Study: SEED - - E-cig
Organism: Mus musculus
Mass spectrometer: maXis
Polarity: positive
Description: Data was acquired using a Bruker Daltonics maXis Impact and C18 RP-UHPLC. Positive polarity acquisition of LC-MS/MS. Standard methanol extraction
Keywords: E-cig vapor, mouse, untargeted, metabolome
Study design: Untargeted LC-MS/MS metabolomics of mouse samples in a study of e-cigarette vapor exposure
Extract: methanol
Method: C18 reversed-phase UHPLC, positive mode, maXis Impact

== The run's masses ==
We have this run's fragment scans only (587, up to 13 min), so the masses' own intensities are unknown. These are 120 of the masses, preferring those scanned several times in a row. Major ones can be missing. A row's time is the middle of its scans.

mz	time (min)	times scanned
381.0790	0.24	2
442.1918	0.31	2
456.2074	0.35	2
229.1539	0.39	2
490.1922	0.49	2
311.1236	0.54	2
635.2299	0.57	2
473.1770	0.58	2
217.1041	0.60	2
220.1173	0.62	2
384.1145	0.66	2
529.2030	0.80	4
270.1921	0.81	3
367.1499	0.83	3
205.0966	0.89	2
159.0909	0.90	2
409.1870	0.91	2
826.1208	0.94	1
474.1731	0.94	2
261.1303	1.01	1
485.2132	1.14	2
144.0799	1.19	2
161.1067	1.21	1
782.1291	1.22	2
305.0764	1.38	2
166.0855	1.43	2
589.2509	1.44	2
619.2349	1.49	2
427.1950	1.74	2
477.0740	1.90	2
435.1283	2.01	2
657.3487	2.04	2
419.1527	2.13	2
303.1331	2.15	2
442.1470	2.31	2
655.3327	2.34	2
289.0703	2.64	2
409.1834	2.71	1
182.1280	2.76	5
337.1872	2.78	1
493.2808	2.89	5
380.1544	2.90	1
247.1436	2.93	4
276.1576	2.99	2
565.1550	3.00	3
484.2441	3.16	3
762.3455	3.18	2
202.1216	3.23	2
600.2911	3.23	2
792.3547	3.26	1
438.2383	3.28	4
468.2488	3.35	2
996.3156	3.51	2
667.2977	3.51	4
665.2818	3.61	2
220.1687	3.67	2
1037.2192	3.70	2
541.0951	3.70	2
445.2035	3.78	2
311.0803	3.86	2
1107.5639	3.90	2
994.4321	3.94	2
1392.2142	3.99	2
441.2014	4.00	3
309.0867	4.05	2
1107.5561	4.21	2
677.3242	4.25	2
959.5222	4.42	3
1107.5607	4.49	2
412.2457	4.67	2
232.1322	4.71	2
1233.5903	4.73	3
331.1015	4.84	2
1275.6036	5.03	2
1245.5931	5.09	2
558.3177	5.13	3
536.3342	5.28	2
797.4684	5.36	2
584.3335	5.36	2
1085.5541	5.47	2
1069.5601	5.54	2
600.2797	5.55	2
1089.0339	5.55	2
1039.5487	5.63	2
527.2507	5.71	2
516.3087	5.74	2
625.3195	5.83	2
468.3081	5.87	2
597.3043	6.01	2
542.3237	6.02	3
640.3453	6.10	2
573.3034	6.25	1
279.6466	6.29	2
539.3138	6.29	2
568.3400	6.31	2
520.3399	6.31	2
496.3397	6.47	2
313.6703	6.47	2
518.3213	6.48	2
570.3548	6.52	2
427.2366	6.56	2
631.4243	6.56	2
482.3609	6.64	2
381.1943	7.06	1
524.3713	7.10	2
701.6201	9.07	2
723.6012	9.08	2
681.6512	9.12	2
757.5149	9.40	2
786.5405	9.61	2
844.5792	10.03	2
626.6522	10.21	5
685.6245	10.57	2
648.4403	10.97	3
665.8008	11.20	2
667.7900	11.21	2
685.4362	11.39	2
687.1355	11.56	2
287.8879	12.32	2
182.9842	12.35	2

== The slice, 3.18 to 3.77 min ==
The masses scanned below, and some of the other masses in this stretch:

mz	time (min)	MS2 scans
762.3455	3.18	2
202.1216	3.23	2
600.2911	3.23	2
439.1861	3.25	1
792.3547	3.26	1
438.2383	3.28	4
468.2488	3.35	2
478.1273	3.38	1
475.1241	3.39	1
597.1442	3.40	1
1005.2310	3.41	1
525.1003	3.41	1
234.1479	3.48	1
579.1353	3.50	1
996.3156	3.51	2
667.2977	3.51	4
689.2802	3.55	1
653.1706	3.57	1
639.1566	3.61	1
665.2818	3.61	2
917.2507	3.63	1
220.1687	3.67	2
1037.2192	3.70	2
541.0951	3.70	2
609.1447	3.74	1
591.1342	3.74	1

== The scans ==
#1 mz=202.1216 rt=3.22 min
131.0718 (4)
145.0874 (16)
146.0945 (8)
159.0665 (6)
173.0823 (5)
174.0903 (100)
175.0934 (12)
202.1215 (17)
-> Neutral losses: C2H4 to 174.0903. [M+H]+ of C13H15NO; best candidate, uncertain: 6-ethoxy-2,4-dimethylquinoline, CCOc1ccc2nc(C)cc(C)c2c1. Confidence 0.68. Class: Quinolines and derivatives.
Possible structures for C13H15NO [M+H]+ (probability): 0.68 6-ethoxy-2,4-dimethylquinoline, CCOc1ccc2nc(C)cc(C)c2c1; 0.32 not listed

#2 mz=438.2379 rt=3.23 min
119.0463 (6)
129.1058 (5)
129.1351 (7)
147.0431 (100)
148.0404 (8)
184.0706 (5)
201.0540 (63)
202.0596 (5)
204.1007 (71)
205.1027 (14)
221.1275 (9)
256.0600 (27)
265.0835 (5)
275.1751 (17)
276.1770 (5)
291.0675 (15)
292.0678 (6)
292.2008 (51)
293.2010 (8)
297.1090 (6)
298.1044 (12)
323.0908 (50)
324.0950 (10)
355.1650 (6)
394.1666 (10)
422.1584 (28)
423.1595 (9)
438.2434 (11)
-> [M+H]+ of C25H31N3O4; probably Dicoumaroyl Spermidine, O=C(C=Cc1ccc(O)cc1)NCCCCNCCCNC(=O)C=Cc1ccc(O)cc1 or a near isomer. Confidence 0.77.
Possible structures for C25H31N3O4 [M+H]+ (probability): 0.40 Dicoumaroyl Spermidine, O=C(C=Cc1ccc(O)cc1)NCCCCNCCCNC(=O)C=Cc1ccc(O)cc1; 0.10 O=C1CC(c2ccc(O)cc2)NCCCN(C(=O)C=Cc2ccc(O)cc2)CCCCN1; 0.50 not listed

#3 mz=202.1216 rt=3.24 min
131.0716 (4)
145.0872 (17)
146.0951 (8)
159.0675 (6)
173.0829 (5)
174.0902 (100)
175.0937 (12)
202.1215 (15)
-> Neutral losses: C2H4 to 174.0902. [M+H]+ of C13H15NO; best candidate, uncertain: 6-ethoxy-2,4-dimethylquinoline, CCOc1ccc2nc(C)cc(C)c2c1. Confidence 0.68. Class: Quinolines and derivatives.
Possible structures for C13H15NO [M+H]+ (probability): 0.68 6-ethoxy-2,4-dimethylquinoline, CCOc1ccc2nc(C)cc(C)c2c1; 0.32 not listed

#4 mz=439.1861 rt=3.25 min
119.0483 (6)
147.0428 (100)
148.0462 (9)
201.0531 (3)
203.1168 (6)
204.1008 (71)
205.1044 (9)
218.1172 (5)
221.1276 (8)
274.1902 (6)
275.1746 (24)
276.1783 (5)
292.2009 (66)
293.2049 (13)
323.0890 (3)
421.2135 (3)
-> Likely formula C24H26N2O6 ([M+H]+, ion C24H27N2O6+). A better scan would help confirm this. Confidence 0.70.

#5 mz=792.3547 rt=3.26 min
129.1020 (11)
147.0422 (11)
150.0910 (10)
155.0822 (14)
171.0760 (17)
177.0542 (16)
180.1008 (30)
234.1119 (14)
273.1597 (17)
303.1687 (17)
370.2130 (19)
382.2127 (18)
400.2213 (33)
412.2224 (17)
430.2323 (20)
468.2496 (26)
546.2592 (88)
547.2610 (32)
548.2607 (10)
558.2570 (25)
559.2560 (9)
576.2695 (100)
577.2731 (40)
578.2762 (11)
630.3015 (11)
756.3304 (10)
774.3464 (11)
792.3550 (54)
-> Neutral losses: C6H10O5 to 630.3015, C12H20O10 to 468.2496. Fragments with one fitting formula: 150.0910 C9H12NO+, 129.1020 C6H13N2O+.

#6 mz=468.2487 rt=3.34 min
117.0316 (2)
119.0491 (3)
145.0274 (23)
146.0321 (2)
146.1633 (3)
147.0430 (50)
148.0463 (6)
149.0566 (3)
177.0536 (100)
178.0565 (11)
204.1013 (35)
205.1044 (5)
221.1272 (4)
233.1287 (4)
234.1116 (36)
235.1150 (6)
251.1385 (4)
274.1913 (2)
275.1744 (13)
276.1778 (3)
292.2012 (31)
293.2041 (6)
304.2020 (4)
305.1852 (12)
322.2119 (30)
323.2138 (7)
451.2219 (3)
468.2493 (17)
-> Tentatively COc1cc(C=CC(=O)NCCCCN(CCCN)C(=O)C=Cc2ccc(O)cc2)ccc1O or a related isomer (C26H33N3O5, [M+H]+). Confidence 0.53. Class: Cinnamic acids and derivatives.
Possible structures for C26H33N3O5 [M+H]+ (probability): 0.12 COc1cc(C=CC(=O)NCCCCN(CCCN)C(=O)C=Cc2ccc(O)cc2)ccc1O; 0.11 COc1cc(C=CC(=O)NCCCCNCCCNC(=O)C=Cc2ccc(O)cc2)ccc1O; 0.10 COc1cc(C=CC(=O)N(CCCCN)CCCNC(=O)C=Cc2ccc(O)cc2)ccc1O; 0.05 COc1cc(C=CC(=O)NCCCNCCCCNC(=O)C=Cc2ccc(O)cc2)ccc1O; 0.62 not listed

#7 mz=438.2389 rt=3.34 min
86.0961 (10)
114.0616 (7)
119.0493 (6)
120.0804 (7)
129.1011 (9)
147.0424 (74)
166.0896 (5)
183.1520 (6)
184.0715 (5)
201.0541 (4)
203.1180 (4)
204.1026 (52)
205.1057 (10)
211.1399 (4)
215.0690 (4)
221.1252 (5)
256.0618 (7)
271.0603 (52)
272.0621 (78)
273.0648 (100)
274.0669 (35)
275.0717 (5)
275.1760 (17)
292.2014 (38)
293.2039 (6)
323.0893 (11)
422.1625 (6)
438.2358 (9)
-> Composition C25H32N3O4+; not identified further.

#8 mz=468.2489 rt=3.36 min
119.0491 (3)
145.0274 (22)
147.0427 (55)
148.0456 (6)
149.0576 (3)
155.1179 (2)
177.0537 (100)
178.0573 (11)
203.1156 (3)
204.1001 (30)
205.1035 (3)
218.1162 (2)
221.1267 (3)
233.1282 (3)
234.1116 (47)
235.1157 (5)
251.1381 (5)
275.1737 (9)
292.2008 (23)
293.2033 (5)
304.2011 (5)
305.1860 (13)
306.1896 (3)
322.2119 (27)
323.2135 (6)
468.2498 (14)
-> Tentatively COc1cc(C=CC(=O)NCCCCN(CCCN)C(=O)C=Cc2ccc(O)cc2)ccc1O or a related isomer (C26H33N3O5, [M+H]+). Confidence 0.53. Class: Cinnamic acids and derivatives.
Possible structures for C26H33N3O5 [M+H]+ (probability): 0.12 COc1cc(C=CC(=O)NCCCCN(CCCN)C(=O)C=Cc2ccc(O)cc2)ccc1O; 0.11 COc1cc(C=CC(=O)NCCCCNCCCNC(=O)C=Cc2ccc(O)cc2)ccc1O; 0.10 COc1cc(C=CC(=O)N(CCCCN)CCCNC(=O)C=Cc2ccc(O)cc2)ccc1O; 0.05 COc1cc(C=CC(=O)NCCCNCCCCNC(=O)C=Cc2ccc(O)cc2)ccc1O; 0.62 not listed

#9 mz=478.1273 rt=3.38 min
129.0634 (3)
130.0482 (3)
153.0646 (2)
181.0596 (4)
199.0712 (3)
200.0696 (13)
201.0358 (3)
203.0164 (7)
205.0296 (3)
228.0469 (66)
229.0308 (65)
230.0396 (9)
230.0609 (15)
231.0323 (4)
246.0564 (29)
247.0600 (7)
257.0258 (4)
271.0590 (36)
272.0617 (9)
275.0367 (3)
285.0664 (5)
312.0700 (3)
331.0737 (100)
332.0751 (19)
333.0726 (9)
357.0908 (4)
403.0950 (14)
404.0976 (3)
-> Neutral losses: C2H5NO2 to 403.0950. Tentatively CC1=C(SCC(NC(=O)CCC(N)C(=O)O)C(=O)NCC(=O)O)C(=O)c2ccccc2C1=O or a related isomer (C21H23N3O8S, [M+H]+). Confidence 0.52. Class: Carboxylic acids and derivatives.
Possible structures for C21H23N3O8S [M+H]+ (probability): 0.41 CC1=C(SCC(NC(=O)CCC(N)C(=O)O)C(=O)NCC(=O)O)C(=O)c2ccccc2C1=O; 0.14 CC1=C(SCC(NC(=O)C(N)CCC(=O)O)C(=O)NCC(=O)O)C(=O)c2ccccc2C1=O; 0.03 NC(CCC(=O)NC(CSCC1=CC(=O)c2ccccc2C1=O)C(=O)NCC(=O)O)C(=O)O (in silico); 0.42 not listed

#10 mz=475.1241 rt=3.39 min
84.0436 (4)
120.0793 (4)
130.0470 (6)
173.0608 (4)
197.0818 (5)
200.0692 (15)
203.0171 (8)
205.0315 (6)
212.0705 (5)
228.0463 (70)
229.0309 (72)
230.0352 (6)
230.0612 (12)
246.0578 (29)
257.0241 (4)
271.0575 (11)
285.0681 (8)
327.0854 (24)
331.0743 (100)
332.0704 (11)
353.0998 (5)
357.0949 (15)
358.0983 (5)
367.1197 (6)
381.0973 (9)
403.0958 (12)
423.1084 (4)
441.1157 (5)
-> Ion formula probably C23H23O11+. A better scan would help confirm this.

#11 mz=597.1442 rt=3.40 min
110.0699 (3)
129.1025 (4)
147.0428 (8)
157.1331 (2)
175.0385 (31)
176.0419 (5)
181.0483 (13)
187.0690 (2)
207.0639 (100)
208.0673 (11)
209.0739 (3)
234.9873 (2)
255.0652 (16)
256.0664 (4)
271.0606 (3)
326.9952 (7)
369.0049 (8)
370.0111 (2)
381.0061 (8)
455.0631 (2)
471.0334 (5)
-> Ion formula probably C26H29O16+. Confidence 0.79.

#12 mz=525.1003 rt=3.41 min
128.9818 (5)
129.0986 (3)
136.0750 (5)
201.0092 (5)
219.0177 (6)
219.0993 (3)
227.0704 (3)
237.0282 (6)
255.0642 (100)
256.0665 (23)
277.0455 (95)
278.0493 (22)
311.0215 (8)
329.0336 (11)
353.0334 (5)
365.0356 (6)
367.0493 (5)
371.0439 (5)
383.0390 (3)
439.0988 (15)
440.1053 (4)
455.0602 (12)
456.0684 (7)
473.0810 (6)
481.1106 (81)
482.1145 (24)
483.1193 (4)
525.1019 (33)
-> Neutral losses: CO2 to 481.1106, C3H2O3 to 439.0988. [M+Na]+ of C24H22O12; probably Malonyldaidzin, O=C(O)CC(=O)OCC1OC(Oc2ccc3c(=O)c(-c4ccc(O)cc4)coc3c2)C(O)C(O)C1O or a near isomer. Confidence 0.81.
Possible structures for C24H22O12 [M+Na]+ (probability): 0.42 Malonyldaidzin, O=C(O)CC(=O)OCC1OC(Oc2ccc3c(=O)c(-c4ccc(O)cc4)coc3c2)C(O)C(O)C1O; 0.07 O=C(O)CC(=O)OCC1OC(Oc2cc(O)c3c(=O)c(-c4ccccc4)coc3c2)C(O)C(O)C1O; 0.51 not listed

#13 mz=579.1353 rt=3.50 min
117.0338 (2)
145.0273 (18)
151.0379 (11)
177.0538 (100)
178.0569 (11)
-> Ion formula probably C26H27O15+. Confidence 0.79.

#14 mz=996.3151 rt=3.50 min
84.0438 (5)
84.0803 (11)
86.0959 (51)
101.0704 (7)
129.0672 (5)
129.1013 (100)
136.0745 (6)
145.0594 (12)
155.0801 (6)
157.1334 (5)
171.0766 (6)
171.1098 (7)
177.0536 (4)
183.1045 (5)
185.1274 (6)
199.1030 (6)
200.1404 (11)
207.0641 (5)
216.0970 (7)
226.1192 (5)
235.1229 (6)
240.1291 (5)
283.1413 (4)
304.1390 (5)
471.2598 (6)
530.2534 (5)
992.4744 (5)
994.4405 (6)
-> Fragments with one fitting formula: 145.0594 C5H9N2O3+, 101.0704 C4H9N2O+, 86.0959 C5H12N+, 84.0803 C5H10N+, 84.0438 C4H6NO+. Possible markers: 86.0959 (leucine or isoleucine immonium).

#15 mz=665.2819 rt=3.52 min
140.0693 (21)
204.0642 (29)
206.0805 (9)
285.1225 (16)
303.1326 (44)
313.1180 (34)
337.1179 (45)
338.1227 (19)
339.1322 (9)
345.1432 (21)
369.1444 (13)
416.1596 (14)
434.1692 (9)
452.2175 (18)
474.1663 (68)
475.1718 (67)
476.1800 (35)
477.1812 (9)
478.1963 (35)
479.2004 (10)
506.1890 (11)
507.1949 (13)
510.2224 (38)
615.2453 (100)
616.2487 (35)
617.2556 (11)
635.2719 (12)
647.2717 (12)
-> Likely formula C34H40N4O10 ([M+H]+, ion C34H41N4O10+). Confidence 0.90. Class: Tetrapyrroles and derivatives.

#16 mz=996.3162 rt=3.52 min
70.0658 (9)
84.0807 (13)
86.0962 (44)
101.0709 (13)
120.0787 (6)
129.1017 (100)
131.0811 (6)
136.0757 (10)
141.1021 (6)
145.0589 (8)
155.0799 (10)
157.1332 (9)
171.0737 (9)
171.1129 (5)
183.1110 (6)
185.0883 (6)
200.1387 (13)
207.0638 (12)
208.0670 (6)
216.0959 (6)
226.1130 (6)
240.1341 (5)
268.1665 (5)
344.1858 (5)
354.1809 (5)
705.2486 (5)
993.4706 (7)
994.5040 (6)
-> Fragments with one fitting formula: 157.1332 C8H17N2O+, 136.0757 C8H10NO+, 101.0709 C4H9N2O+, 86.0962 C5H12N+, 84.0807 C5H10N+. Possible markers: 86.0962 (leucine or isoleucine immonium).

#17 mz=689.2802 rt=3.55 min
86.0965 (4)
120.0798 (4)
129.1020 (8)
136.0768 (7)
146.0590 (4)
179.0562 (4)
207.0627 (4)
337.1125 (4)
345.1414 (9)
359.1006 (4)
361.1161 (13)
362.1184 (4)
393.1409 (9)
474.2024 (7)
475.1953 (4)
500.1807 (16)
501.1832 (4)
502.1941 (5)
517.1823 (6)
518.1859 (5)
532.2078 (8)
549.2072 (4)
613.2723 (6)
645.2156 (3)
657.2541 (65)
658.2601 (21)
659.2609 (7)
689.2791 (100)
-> Neutral losses: CH4O to 657.2541. Composition C34H42N4NaO10+; not identified further. Another ion of the same compound would help confirm this.

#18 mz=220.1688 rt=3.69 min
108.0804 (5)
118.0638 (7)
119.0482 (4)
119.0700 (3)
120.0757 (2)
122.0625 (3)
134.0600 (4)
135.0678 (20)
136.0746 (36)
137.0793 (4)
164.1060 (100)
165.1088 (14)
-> Neutral losses: C4H8 to 164.1060. [M+H]+ of C14H21NO; best candidate, uncertain: 6-Ethoxy-2,3,4-trimethyl-1,2,3,4-tetrahydroquinoline, CCOc1ccc2c(c1)C(C)CC(C)(C)N2. Confidence 0.57.
Possible structures for C14H21NO [M+H]+ (probability): 0.57 6-Ethoxy-2,3,4-trimethyl-1,2,3,4-tetrahydroquinoline, CCOc1ccc2c(c1)C(C)CC(C)(C)N2; 0.22 8-ethoxy-2,2,4-trimethyl-3,4-dihydro-1H-quinoline, CCOc1cccc2c1NC(C)(C)CC2C; 0.05 7-ethoxy-2,2,4-trimethyl-3,4-dihydro-1H-quinoline, CCOc1ccc2c(c1)NC(C)(C)CC2C; 0.04 7-ethoxy-1,1,3-trimethyl-2,3-dihydroinden-4-amine, CCOc1ccc(N)c2c1C(C)(C)CC2C; 0.12 not listed

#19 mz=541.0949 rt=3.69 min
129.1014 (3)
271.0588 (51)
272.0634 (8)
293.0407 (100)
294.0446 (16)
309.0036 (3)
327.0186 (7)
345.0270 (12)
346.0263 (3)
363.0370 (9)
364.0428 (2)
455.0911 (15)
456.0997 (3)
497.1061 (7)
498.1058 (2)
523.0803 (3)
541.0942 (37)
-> Neutral losses: C3H2O3 to 455.0911. [M+Na]+ of C24H22O13; probably Malonylgenistin, O=C(O)CC(=O)OCC1OC(Oc2cc(O)c3c(=O)c(-c4ccc(O)cc4)coc3c2)C(O)C(O)C1O or a near isomer. Confidence 0.75.
Possible structures for C24H22O13 [M+Na]+ (probability): 0.23 Malonylgenistin, O=C(O)CC(=O)OCC1OC(Oc2cc(O)c3c(=O)c(-c4ccc(O)cc4)coc3c2)C(O)C(O)C1O; 0.16 O=C(O)CC(=O)OCC1OC(Oc2cc(O)c3c(=O)cc(-c4ccc(O)cc4)oc3c2)C(O)C(O)C1O; 0.61 not listed

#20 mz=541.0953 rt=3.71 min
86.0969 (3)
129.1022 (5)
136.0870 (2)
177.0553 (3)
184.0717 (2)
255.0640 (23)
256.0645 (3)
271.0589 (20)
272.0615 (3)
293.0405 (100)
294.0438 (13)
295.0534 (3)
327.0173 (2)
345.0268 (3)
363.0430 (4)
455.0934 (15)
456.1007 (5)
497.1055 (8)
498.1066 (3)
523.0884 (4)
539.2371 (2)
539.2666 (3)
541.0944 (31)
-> Neutral losses: C3H2O3 to 455.0934. [M+Na]+ of C24H22O13; probably O=C(O)CC(=O)OCC1OC(Oc2cc(O)c3c(=O)cc(-c4ccc(O)cc4)oc3c2)C(O)C(O)C1O or a near isomer. Confidence 0.79.
Possible structures for C24H22O13 [M+Na]+ (probability): 0.26 O=C(O)CC(=O)OCC1OC(Oc2cc(O)c3c(=O)cc(-c4ccc(O)cc4)oc3c2)C(O)C(O)C1O; 0.05 Malonylgenistin, O=C(O)CC(=O)OCC1OC(Oc2cc(O)c3c(=O)c(-c4ccc(O)cc4)coc3c2)C(O)C(O)C1O; 0.69 not listed

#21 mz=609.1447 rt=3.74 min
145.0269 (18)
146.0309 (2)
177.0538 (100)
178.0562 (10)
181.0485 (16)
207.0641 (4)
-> Ion formula probably C27H29O16+. Confidence 0.73.

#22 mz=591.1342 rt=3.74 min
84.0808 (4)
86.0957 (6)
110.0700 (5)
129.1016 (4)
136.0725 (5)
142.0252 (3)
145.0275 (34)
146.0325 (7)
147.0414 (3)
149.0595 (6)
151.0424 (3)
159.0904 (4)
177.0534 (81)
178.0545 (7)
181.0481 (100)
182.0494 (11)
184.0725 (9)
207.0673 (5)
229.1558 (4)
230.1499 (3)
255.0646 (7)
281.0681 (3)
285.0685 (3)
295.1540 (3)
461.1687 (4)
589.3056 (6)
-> Ion formula probably C27H27O15+. Another ion of the same compound would help confirm this. Confidence 0.71.

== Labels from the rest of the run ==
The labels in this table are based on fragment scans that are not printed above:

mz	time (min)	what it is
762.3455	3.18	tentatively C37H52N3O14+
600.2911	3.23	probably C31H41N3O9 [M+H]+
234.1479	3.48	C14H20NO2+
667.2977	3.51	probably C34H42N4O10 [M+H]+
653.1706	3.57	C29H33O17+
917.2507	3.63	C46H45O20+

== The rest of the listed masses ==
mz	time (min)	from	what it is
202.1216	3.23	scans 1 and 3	tentatively 6-ethoxy-2,4-dimethylquinoline, C13H15NO [M+H]+
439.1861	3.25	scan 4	probably C24H26N2O6 [M+H]+
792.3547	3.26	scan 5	unassigned
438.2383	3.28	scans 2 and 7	likely Dicoumaroyl Spermidine or an isomer, C25H31N3O4 [M+H]+
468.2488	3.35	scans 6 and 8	tentatively COc1cc(C=CC(=O)NCCCCN(CCCN)C(=O)C=Cc2ccc(O)cc2)ccc1O or an isomer, C26H33N3O5 [M+H]+
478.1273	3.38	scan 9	tentatively CC1=C(SCC(NC(=O)CCC(N)C(=O)O)C(=O)NCC(=O)O)C(=O)c2ccccc2C1=O or an isomer, C21H23N3O8S [M+H]+
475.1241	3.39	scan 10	tentatively C23H23O11+
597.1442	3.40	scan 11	tentatively C26H29O16+
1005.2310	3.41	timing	probably [2M+H]+ of the molecule that gives 525.1003 (likely Malonyldaidzin or an isomer)
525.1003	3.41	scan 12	likely Malonyldaidzin or an isomer, C24H22O12 [M+Na]+
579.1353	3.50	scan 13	tentatively C26H27O15+
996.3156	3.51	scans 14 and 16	unassigned
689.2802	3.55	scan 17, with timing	probably [M+Na]+ of the molecule that gives 667.2977 (C34H42N4O10)
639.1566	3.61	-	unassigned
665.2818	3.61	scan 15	probably C34H40N4O10 [M+H]+
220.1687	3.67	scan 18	tentatively 6-Ethoxy-2,3,4-trimethyl-1,2,3,4-tetrahydroquinoline, C14H21NO [M+H]+, usually a lab contaminant
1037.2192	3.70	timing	probably [2M+H]+ of the molecule that gives 541.0951 (likely Malonylgenistin or an isomer)
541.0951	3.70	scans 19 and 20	likely Malonylgenistin or an isomer, C24H22O13 [M+Na]+
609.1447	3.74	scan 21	tentatively C27H29O16+
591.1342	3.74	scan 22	tentatively C27H27O15+

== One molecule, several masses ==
- At 3.41 min, 2 masses probably come from one molecule, likely Malonyldaidzin or an isomer (C24H22O12): 525.1003 [M+Na]+ and 1005.2310 [2M+H]+.
- At 3.51 min, 2 masses probably come from one molecule, C34H42N4O10: 667.2977 [M+H]+ and 689.2802 [M+Na]+.
- At 3.70 min, 2 masses probably come from one molecule, likely Malonylgenistin or an isomer (C24H22O13): 541.0951 [M+Na]+ and 1037.2192 [2M+H]+.